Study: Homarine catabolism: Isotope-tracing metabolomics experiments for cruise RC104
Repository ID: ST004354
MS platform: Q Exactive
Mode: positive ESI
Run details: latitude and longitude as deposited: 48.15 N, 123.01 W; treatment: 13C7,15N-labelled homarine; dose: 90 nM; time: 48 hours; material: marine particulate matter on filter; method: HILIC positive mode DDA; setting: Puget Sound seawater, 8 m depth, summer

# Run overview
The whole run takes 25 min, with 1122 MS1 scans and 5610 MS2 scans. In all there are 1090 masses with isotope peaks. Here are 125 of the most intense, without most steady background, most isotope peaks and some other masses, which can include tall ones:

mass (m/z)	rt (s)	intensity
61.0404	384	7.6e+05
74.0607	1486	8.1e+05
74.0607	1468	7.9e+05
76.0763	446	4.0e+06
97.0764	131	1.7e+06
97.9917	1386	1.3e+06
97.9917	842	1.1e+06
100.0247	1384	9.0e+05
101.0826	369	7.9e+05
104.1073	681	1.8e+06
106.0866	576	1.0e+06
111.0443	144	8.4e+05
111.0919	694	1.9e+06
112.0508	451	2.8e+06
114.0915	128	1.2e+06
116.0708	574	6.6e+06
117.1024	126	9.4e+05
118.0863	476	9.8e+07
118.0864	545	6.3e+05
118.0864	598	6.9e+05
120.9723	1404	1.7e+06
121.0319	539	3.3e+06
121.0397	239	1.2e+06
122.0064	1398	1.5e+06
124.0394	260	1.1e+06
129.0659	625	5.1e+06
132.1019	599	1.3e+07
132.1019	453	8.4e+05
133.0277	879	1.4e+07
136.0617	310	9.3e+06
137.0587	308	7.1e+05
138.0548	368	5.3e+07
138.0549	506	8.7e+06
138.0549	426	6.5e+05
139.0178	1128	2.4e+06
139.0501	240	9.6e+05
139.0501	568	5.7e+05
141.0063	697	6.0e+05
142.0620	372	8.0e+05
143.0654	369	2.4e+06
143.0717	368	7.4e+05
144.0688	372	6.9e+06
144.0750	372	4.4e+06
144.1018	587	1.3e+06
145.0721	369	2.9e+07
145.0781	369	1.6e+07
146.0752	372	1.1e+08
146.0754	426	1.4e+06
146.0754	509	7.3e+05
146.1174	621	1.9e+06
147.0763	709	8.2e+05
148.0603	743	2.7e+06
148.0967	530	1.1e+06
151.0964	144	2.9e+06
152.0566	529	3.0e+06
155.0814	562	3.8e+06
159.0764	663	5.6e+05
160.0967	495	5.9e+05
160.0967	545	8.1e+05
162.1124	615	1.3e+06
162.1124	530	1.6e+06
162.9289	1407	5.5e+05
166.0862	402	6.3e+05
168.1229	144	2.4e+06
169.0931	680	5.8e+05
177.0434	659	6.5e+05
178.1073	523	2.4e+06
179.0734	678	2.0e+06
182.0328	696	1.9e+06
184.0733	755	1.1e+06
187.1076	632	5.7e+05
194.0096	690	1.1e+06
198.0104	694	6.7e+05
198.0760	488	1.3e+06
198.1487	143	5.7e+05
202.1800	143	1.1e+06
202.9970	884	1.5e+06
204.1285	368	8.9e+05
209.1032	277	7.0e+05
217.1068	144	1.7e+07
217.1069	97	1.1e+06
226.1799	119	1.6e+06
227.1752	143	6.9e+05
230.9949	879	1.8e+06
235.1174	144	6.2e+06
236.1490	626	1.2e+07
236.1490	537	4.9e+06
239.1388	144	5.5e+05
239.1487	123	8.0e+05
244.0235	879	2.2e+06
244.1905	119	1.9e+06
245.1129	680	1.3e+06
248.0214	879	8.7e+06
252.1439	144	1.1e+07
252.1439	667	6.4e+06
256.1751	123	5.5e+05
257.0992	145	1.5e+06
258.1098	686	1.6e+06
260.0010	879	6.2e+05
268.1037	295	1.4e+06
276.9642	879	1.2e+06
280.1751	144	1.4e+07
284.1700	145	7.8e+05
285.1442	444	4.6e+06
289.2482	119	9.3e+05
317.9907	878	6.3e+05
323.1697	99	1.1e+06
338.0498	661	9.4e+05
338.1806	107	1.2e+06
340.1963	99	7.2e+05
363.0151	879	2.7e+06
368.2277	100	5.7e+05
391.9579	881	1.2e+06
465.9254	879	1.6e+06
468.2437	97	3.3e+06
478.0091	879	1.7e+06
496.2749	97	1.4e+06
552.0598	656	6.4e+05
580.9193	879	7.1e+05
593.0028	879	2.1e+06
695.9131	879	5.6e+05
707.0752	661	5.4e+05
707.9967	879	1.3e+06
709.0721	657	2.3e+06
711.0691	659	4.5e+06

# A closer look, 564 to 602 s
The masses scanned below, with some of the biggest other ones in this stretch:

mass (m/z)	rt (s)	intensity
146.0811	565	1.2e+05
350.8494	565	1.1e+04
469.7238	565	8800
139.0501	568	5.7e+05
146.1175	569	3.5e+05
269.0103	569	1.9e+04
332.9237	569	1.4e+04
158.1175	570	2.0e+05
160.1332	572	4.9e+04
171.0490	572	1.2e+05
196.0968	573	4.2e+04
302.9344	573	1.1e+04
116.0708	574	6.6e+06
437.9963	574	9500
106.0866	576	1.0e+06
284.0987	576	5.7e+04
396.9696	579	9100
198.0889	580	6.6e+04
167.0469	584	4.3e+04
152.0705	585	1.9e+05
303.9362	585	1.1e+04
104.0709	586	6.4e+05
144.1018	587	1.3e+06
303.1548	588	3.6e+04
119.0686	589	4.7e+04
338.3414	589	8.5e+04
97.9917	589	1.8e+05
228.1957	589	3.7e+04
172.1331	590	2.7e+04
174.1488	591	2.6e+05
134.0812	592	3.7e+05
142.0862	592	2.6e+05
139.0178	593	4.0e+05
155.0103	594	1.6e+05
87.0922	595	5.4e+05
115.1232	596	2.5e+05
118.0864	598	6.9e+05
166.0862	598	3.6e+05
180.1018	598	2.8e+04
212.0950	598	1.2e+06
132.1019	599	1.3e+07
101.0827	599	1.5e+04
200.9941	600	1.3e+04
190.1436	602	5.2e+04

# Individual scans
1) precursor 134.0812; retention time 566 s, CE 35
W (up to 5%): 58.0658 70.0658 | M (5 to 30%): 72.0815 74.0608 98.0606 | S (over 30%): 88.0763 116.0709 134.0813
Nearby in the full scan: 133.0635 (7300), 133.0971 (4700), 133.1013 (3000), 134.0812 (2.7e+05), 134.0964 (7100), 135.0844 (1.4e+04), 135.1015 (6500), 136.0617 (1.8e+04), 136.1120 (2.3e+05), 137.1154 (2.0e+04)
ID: Ion C5H12NO3+, likely [M+H]+ of C5H11NO3; structure open. Estimated probability 0.98. Likely class: Carboxylic acids and derivatives.
Chance of each structure for C5H11NO3 [M+H]+: 2-Amino-4-hydroxy-3-methylbutanoic acid, CC(CO)C(N)C(=O)O 0.06; CC(C)(O)C(N)C(=O)O 0.06; CCC(O)C(N)C(=O)O 0.04; other 0.84
Fragment ions: 134.0813 C5H12NO3+ precursor; 116.0709 C5H10NO2+; 98.0606 C5H8NO+; 88.0763 C4H10NO+; 74.0608 C3H8NO+; 72.0815 C4H10N+; 70.0658 C4H8N+

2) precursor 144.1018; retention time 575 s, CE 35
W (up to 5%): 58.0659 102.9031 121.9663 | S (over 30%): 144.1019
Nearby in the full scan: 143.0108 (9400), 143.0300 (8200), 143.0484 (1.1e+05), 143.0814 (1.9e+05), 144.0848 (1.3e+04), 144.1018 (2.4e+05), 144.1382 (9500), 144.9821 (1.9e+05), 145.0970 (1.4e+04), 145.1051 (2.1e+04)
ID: Composition C7H14NO2+; not identified further. Estimated probability 0.97.
Fragment ions: 144.1019 C7H14NO2+ precursor; 58.0659 C3H8N+

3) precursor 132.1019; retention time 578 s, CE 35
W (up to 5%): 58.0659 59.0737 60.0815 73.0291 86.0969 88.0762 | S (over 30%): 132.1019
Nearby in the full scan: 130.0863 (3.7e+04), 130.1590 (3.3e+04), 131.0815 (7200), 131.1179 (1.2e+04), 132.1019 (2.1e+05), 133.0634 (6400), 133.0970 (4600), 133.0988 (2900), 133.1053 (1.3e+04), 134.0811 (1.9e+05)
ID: Likely Beta-alanine betaine, C[N+](C)(C)CCC(=O)[O-] or a close isomer (C6H13NO2, [M+H]+). Estimated probability 0.76. Likely class: Organonitrogen compounds.
Fragment ions: 132.1019 C6H14NO2+ precursor; 88.0762 C4H10NO+; 86.0969 C5H12N+; 73.0291 C3H5O2+; 60.0815 C3H10N+ protonated trimethylamine; 58.0659 C3H8N+ dimethyliminium

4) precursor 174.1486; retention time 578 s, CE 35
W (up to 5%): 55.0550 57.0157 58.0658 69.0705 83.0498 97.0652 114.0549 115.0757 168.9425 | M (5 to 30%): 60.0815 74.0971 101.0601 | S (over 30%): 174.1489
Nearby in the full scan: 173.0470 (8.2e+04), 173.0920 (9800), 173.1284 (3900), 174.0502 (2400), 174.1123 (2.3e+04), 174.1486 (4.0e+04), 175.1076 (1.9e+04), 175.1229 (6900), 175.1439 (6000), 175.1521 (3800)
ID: Ion C9H20NO2+, likely [M+H]+ of C9H19NO2; structure open. This scan alone may not settle the call. Estimated probability 0.71.
Chance of each structure for C9H16O2 [M+NH4]+: Prenyl isobutyrate, CC(C)=CCOC(=O)C(C)C 0.10; [(E)-2-methylbut-2-enyl] 2-methylpropanoate, CC=C(C)COC(=O)C(C)C 0.03; other 0.87
Fragment ions: 174.1489 C9H20NO2+ precursor; 115.0757 C6H11O2+; 101.0601 C5H9O2+; 97.0652 C6H9O+; 83.0498 C5H7O+; 74.0971 C4H12N+; 69.0705 C5H9+; 60.0815 C3H10N+; 58.0658 C3H8N+; 55.0550 C4H7+

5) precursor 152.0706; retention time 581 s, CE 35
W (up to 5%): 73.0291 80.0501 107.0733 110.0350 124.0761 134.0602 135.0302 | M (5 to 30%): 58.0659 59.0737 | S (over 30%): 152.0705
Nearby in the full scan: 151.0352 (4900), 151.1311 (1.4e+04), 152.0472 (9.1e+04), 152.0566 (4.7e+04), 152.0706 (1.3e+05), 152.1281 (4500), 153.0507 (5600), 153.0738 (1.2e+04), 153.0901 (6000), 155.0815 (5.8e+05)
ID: Ion C8H10NO2+, likely [M+H]+ of C8H9NO2; structure open. The spectrum may be mixed.

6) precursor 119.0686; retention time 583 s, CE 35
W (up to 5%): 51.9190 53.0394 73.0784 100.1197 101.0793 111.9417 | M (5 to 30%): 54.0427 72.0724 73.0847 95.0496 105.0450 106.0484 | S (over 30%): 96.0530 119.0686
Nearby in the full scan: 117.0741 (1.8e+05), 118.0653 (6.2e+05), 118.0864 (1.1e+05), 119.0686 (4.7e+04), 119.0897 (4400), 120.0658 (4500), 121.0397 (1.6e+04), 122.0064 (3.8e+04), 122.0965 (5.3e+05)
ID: Tentative composition C8H8N+. What was isolated is the M+1 isotope of that ion.

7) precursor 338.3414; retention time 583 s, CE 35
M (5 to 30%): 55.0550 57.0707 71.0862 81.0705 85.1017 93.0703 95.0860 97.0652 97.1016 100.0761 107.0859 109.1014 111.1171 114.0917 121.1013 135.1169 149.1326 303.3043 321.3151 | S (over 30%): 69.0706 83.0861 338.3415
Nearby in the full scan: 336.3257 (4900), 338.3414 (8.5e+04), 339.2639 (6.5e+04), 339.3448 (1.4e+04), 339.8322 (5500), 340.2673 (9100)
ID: Ion C22H44NO+, likely [M+H]+ of C22H43NO; structure open. Estimated probability 0.94. Likely class: Fatty Acyls.
Fragment ions: 338.3415 C22H44NO+ precursor; 321.3151 C22H41O+; 149.1326 C11H17+; 135.1169 C10H15+; 121.1013 C9H13+; 114.0917 C6H12NO+; 111.1171 C8H15+; 109.1014 C8H13+; 107.0859 C8H11+; 100.0761 C5H10NO+; 97.1016 C7H13+; 97.0652 C6H9O+; 95.0860 C7H11+; 93.0703 C7H9+; 85.1017 C6H13+; 83.0861 C6H11+; 81.0705 C6H9+; 71.0862 C5H11+; 69.0706 C5H9+; 57.0707 C4H9+; 55.0550 C4H7+

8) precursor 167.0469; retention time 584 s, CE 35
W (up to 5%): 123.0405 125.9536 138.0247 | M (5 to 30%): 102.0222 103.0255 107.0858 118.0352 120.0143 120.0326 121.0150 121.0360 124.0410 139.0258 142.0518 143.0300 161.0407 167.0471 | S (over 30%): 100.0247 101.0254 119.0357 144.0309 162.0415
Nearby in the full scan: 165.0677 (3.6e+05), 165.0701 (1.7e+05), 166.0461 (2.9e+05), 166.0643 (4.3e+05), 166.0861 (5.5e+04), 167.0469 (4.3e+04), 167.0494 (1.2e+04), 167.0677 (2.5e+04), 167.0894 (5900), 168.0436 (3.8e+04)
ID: No confident formula. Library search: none.

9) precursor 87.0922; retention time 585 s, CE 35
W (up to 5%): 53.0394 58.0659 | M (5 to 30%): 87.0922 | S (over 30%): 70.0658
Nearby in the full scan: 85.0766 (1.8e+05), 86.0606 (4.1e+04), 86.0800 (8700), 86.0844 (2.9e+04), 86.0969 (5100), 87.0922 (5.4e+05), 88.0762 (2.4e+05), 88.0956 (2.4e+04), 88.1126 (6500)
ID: Ion C4H11N2+, likely [M+H]+ of C4H10N2; structure open. Estimated probability 0.87.
Fragment ions: 87.0922 C4H11N2+ precursor; 70.0658 C4H8N+

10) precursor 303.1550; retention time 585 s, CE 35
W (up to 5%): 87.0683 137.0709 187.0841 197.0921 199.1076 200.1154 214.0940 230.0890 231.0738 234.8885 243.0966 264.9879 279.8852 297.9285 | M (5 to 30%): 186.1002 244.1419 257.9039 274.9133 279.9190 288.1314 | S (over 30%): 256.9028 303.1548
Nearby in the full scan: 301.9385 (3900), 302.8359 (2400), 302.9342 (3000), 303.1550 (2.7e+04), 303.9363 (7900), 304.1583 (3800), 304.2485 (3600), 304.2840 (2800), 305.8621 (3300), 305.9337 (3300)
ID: Composition C13H23N2O6+; not identified further.

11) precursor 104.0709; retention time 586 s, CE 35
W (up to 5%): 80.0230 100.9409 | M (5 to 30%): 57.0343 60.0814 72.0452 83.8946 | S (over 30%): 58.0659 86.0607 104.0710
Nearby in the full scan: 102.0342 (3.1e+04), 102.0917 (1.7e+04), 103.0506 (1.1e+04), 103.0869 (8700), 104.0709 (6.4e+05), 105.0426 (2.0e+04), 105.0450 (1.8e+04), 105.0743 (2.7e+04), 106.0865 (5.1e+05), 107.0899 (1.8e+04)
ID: Tentatively 3-aminoisobutanoic acid, CC(CN)C(=O)O or a related isomer (C4H9NO2, [M+H]+). Estimated probability 0.56.
Chance of each structure for C4H9NO2 [M+H]+: 3-aminoisobutanoic acid, CC(CN)C(=O)O 0.34; other 0.66
Fragment ions: 104.0710 C4H10NO2+ precursor; 86.0607 C4H8NO+; 72.0452 C3H6NO+; 60.0814 C3H10N+; 58.0659 C3H8N+; 57.0343 C3H5O+

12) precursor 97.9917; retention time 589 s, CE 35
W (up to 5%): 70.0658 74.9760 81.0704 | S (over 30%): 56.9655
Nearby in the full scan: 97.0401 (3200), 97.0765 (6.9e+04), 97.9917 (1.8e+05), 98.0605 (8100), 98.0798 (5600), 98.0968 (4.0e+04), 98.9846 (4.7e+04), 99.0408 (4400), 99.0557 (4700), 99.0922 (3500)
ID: Likely inorganic or metal-containing ion. Estimated probability 0.80.

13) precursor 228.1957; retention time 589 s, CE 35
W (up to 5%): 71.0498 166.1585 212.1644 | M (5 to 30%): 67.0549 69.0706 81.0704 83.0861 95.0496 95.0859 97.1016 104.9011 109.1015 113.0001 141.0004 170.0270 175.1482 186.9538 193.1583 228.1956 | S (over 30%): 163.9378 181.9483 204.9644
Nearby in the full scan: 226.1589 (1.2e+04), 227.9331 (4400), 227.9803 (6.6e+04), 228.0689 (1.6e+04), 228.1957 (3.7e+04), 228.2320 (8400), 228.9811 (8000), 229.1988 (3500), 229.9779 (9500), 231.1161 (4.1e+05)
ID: Tentative composition C13H26NO2+. Much of the strong signal is not assigned to this ion. The spectrum may be mixed.

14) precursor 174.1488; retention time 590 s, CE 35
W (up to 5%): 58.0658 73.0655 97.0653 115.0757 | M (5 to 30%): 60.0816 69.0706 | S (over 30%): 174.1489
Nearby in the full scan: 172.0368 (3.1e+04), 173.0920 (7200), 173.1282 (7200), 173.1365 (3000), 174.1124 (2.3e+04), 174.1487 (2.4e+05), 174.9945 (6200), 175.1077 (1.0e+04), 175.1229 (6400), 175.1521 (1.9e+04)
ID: Tentatively 5-carboxypentyl(trimethyl)azanium, C[N+](C)(C)CCCCCC(=O)O (C9H20NO2, [M]+). Estimated probability 0.68.
Chance of each structure for C9H20NO2 [M]+: 5-carboxypentyl(trimethyl)azanium, C[N+](C)(C)CCCCCC(=O)O 0.68; other 0.32
Fragment ions: 174.1489 C9H20NO2+ precursor; 115.0757 C6H11O2+; 97.0653 C6H9O+; 73.0655 C4H9O+; 69.0706 C5H9+; 60.0816 C3H10N+; 58.0658 C3H8N+

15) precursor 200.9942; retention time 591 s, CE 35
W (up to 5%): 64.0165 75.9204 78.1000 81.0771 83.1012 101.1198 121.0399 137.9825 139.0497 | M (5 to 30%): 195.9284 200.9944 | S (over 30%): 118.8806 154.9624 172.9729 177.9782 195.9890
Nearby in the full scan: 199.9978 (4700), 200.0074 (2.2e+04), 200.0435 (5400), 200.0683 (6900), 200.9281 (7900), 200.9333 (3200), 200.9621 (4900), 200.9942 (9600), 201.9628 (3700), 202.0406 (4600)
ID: Likely inorganic or metal-containing ion. Estimated probability 0.80. The spectrum may be mixed.

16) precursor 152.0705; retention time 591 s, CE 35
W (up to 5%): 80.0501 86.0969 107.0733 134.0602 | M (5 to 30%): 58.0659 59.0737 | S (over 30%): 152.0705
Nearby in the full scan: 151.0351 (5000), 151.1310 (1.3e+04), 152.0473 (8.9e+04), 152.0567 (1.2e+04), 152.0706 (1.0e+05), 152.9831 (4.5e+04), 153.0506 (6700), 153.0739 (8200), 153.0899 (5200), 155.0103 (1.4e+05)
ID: Ion C8H10NO2+, likely [M+H]+ of C8H9NO2; structure open. The spectrum may be mixed.

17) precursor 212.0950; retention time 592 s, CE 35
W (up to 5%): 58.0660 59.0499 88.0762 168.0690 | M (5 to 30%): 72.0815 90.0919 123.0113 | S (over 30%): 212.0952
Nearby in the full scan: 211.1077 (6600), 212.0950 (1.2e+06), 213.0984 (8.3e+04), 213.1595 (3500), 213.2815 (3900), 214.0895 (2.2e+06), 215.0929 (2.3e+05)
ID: Composition C7H18NO4S+; not identified further. Estimated probability 1.00.
Fragment ions: 212.0952 C7H18NO4S+ precursor; 168.0690 C5H14NO3S+; 123.0113 C3H7O3S+; 90.0919 C4H12NO+; 88.0762 C4H10NO+; 72.0815 C4H10N+; 59.0499 C3H7O+; 58.0660 C3H8N+

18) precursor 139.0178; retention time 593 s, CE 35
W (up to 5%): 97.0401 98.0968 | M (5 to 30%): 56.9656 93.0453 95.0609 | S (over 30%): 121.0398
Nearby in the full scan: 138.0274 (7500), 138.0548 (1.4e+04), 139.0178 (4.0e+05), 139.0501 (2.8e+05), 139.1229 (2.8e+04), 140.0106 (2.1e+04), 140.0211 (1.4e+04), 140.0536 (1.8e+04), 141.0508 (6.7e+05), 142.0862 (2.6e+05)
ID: Likely calcium adduct ion: CaC4H7N2O+. This scan alone may not settle the call. Estimated probability 0.90.

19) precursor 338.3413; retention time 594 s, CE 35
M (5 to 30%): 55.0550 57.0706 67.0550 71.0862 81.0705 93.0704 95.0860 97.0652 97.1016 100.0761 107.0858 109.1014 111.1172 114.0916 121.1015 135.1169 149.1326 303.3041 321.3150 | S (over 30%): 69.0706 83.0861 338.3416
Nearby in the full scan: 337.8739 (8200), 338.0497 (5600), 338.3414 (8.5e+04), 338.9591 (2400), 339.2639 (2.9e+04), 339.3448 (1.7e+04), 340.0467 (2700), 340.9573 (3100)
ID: Ion C22H44NO+, likely [M+H]+ of C22H43NO; structure open. Estimated probability 0.94. Likely class: Fatty Acyls.
Fragment ions: 338.3416 C22H44NO+ precursor; 149.1326 C11H17+; 135.1169 C10H15+; 121.1015 C9H13+; 114.0916 C6H12NO+; 111.1172 C8H15+; 109.1014 C8H13+; 107.0858 C8H11+; 100.0761 C5H10NO+; 97.1016 C7H13+; 97.0652 C6H9O+; 95.0860 C7H11+; 93.0704 C7H9+; 83.0861 C6H11+; 81.0705 C6H9+; 71.0862 C5H11+; 69.0706 C5H9+; 67.0550 C5H7+; 57.0706 C4H9+; 55.0550 C4H7+

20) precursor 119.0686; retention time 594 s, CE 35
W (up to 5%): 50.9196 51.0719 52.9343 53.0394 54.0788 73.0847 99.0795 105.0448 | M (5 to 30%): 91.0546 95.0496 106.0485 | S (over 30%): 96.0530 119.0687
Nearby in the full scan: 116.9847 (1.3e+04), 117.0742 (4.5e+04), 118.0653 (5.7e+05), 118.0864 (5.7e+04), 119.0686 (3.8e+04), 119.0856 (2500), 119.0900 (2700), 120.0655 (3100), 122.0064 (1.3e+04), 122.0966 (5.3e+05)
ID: Tentative composition C8H8N+. What was isolated is the M+1 isotope of that ion.

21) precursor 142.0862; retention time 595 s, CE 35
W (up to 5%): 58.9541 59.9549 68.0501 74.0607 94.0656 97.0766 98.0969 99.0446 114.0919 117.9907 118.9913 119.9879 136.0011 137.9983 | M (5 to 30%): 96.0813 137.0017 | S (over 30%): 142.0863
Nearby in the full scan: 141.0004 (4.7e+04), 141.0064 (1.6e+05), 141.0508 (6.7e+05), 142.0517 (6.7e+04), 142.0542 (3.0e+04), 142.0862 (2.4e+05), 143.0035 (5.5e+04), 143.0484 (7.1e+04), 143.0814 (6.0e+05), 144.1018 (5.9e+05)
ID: Ion C7H12NO2+, likely [M+H]+ of C7H11NO2; structure open. Estimated probability 0.80.
Chance of each structure for C7H11NO2 [M+H]+: Arecaidine, CN1CCC=C(C(=O)O)C1 0.25; 3-(dimethylaminomethylidene)oxolan-2-one, CN(C)C=C1CCOC1=O 0.09; other 0.66
Fragment ions: 142.0863 C7H12NO2+ precursor; 114.0919 C6H12NO+; 99.0446 C5H7O2+; 98.0969 C6H12N+; 96.0813 C6H10N+; 94.0656 C6H8N+; 74.0607 C3H8NO+; 68.0501 C4H6N+

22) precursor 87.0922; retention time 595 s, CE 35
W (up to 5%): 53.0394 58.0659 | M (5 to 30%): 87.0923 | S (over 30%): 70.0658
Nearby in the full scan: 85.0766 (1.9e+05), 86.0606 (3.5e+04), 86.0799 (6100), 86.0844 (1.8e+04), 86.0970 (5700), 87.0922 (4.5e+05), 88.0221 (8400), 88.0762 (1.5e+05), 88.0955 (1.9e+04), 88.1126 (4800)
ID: Ion C4H11N2+, likely [M+H]+ of C4H10N2; structure open. Estimated probability 0.85.
Chance of each structure for C4H10N2 [M+H]+: 2-methylprop-1-ene-1,1-diamine, CC(C)=C(N)N 0.11; 1-imino-2-methylpropan-2-amine, CC(C)(N)C=N 0.04; but-3-ene-1,1-diamine, C=CCC(N)N 0.04; 2-(methylideneamino)propan-2-amine, C=NC(C)(C)N 0.04; pyrrolidin-3-amine, NC1CCNC1 0.03; other 0.74
Fragment ions: 87.0923 C4H11N2+ precursor; 70.0658 C4H8N+

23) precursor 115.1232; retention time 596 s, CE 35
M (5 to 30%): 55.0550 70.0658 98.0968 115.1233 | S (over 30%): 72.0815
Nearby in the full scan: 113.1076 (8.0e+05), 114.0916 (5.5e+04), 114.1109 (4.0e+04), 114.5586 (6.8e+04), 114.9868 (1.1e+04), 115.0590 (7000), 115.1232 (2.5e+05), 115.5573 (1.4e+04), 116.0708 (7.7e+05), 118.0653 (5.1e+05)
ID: Ion C6H15N2+, likely [M+H]+ of C6H14N2; structure open. Estimated probability 0.74.
Chance of each structure for C6H14N2 [M+H]+: 2,4,5-trimethylimidazolidine, CC1NC(C)C(C)N1 0.05; 2-methyl-1,3-diazepane, CC1NCCCCN1 0.04; N'-ethenylbutane-1,4-diamine, C=CNCCCCN 0.04; 2-(aziridin-1-yl)-2-methylpropan-1-amine, CC(C)(CN)N1CC1 0.03; other 0.84
Fragment ions: 115.1233 C6H15N2+ precursor; 98.0968 C6H12N+; 72.0815 C4H10N+; 70.0658 C4H8N+; 55.0550 C4H7+

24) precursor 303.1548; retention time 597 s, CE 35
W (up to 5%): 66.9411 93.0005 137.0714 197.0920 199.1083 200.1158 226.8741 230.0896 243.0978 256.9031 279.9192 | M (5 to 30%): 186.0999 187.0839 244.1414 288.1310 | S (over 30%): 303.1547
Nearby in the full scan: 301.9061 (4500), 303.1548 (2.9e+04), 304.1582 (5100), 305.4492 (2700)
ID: Tentatively COC1=C(NCC(C)O)CC(O)(CO)CC1=NCC(=O)O or a related isomer (C13H22N2O6, [M+H]+). Estimated probability 0.52. Likely class: Carboxylic acids and derivatives.
Fragment ions: 303.1547 C13H23N2O6+ precursor; 243.0978 C10H15N2O5+; 230.0896 C9H14N2O5+•; 199.1083 C9H15N2O3+; 197.0920 C9H13N2O3+; 137.0714 C7H9N2O+

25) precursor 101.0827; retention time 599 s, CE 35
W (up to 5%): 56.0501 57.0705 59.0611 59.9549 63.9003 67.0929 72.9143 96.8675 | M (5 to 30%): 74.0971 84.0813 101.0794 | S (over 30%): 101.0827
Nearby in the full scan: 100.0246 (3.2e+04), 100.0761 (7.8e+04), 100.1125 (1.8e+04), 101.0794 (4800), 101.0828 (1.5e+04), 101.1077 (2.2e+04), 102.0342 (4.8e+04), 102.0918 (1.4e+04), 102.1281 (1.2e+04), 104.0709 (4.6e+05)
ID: Fragments with one fitting formula: 84.0813 C5H10N+, 57.0705 C4H9+. Often a marker: 84.0813 (lysine or pipecolate immonium); isomers are possible. No confident formula. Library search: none. The spectrum may be mixed.

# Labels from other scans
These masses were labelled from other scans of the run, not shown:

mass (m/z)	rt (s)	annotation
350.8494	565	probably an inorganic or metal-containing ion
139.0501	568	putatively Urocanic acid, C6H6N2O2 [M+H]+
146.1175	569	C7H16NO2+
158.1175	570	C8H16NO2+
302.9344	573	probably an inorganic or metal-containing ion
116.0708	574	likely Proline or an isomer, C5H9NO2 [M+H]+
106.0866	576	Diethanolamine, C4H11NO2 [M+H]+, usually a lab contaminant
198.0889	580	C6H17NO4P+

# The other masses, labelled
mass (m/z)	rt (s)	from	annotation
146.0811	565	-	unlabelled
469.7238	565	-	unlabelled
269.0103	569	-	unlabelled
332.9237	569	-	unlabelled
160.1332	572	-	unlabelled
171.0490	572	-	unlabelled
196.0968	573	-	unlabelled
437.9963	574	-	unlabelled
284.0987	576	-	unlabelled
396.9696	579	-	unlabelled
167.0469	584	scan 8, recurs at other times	unlabelled (perhaps background, or a peak's tail)
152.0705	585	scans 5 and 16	probably C8H9NO2 [M+H]+ (the spectrum may be mixed)
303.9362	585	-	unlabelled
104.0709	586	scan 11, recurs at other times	tentatively 3-aminoisobutanoic acid or an isomer, C4H9NO2 [M+H]+ (perhaps background, or a peak's tail)
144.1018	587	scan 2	C7H14NO2+
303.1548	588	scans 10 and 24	tentatively COC1=C(NCC(C)O)CC(O)(CO)CC1=NCC(=O)O or an isomer, C13H22N2O6 [M+H]+
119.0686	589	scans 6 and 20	perhaps an isotope peak of C8H8N+
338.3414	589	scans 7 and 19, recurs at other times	probably C22H43NO [M+H]+ (perhaps background, or a peak's tail)
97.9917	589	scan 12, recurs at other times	probably an inorganic or metal-containing ion (perhaps background, or a peak's tail)
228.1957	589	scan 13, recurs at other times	tentatively C13H26NO2+ (the spectrum may be mixed) (perhaps background, or a peak's tail)
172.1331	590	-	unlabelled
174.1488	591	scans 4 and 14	tentatively 5-carboxypentyl(trimethyl)azanium, C9H20NO2 [M]+
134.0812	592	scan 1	probably C5H11NO3 [M+H]+
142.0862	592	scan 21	probably C7H11NO2 [M+H]+
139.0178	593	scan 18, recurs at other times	probably a calcium adduct ion (perhaps background, or a peak's tail)
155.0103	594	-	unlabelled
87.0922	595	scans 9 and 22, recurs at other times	probably C4H10N2 [M+H]+ (perhaps background, or a peak's tail)
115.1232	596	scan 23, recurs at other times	probably C6H14N2 [M+H]+ (perhaps background, or a peak's tail)
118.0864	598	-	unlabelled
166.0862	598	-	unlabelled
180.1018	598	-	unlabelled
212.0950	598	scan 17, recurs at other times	C7H18NO4S+ (perhaps background, or a peak's tail)
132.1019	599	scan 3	likely Beta-alanine betaine or an isomer, C6H13NO2 [M+H]+
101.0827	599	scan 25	unlabelled
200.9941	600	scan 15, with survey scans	probably an isotope peak of 198.9969
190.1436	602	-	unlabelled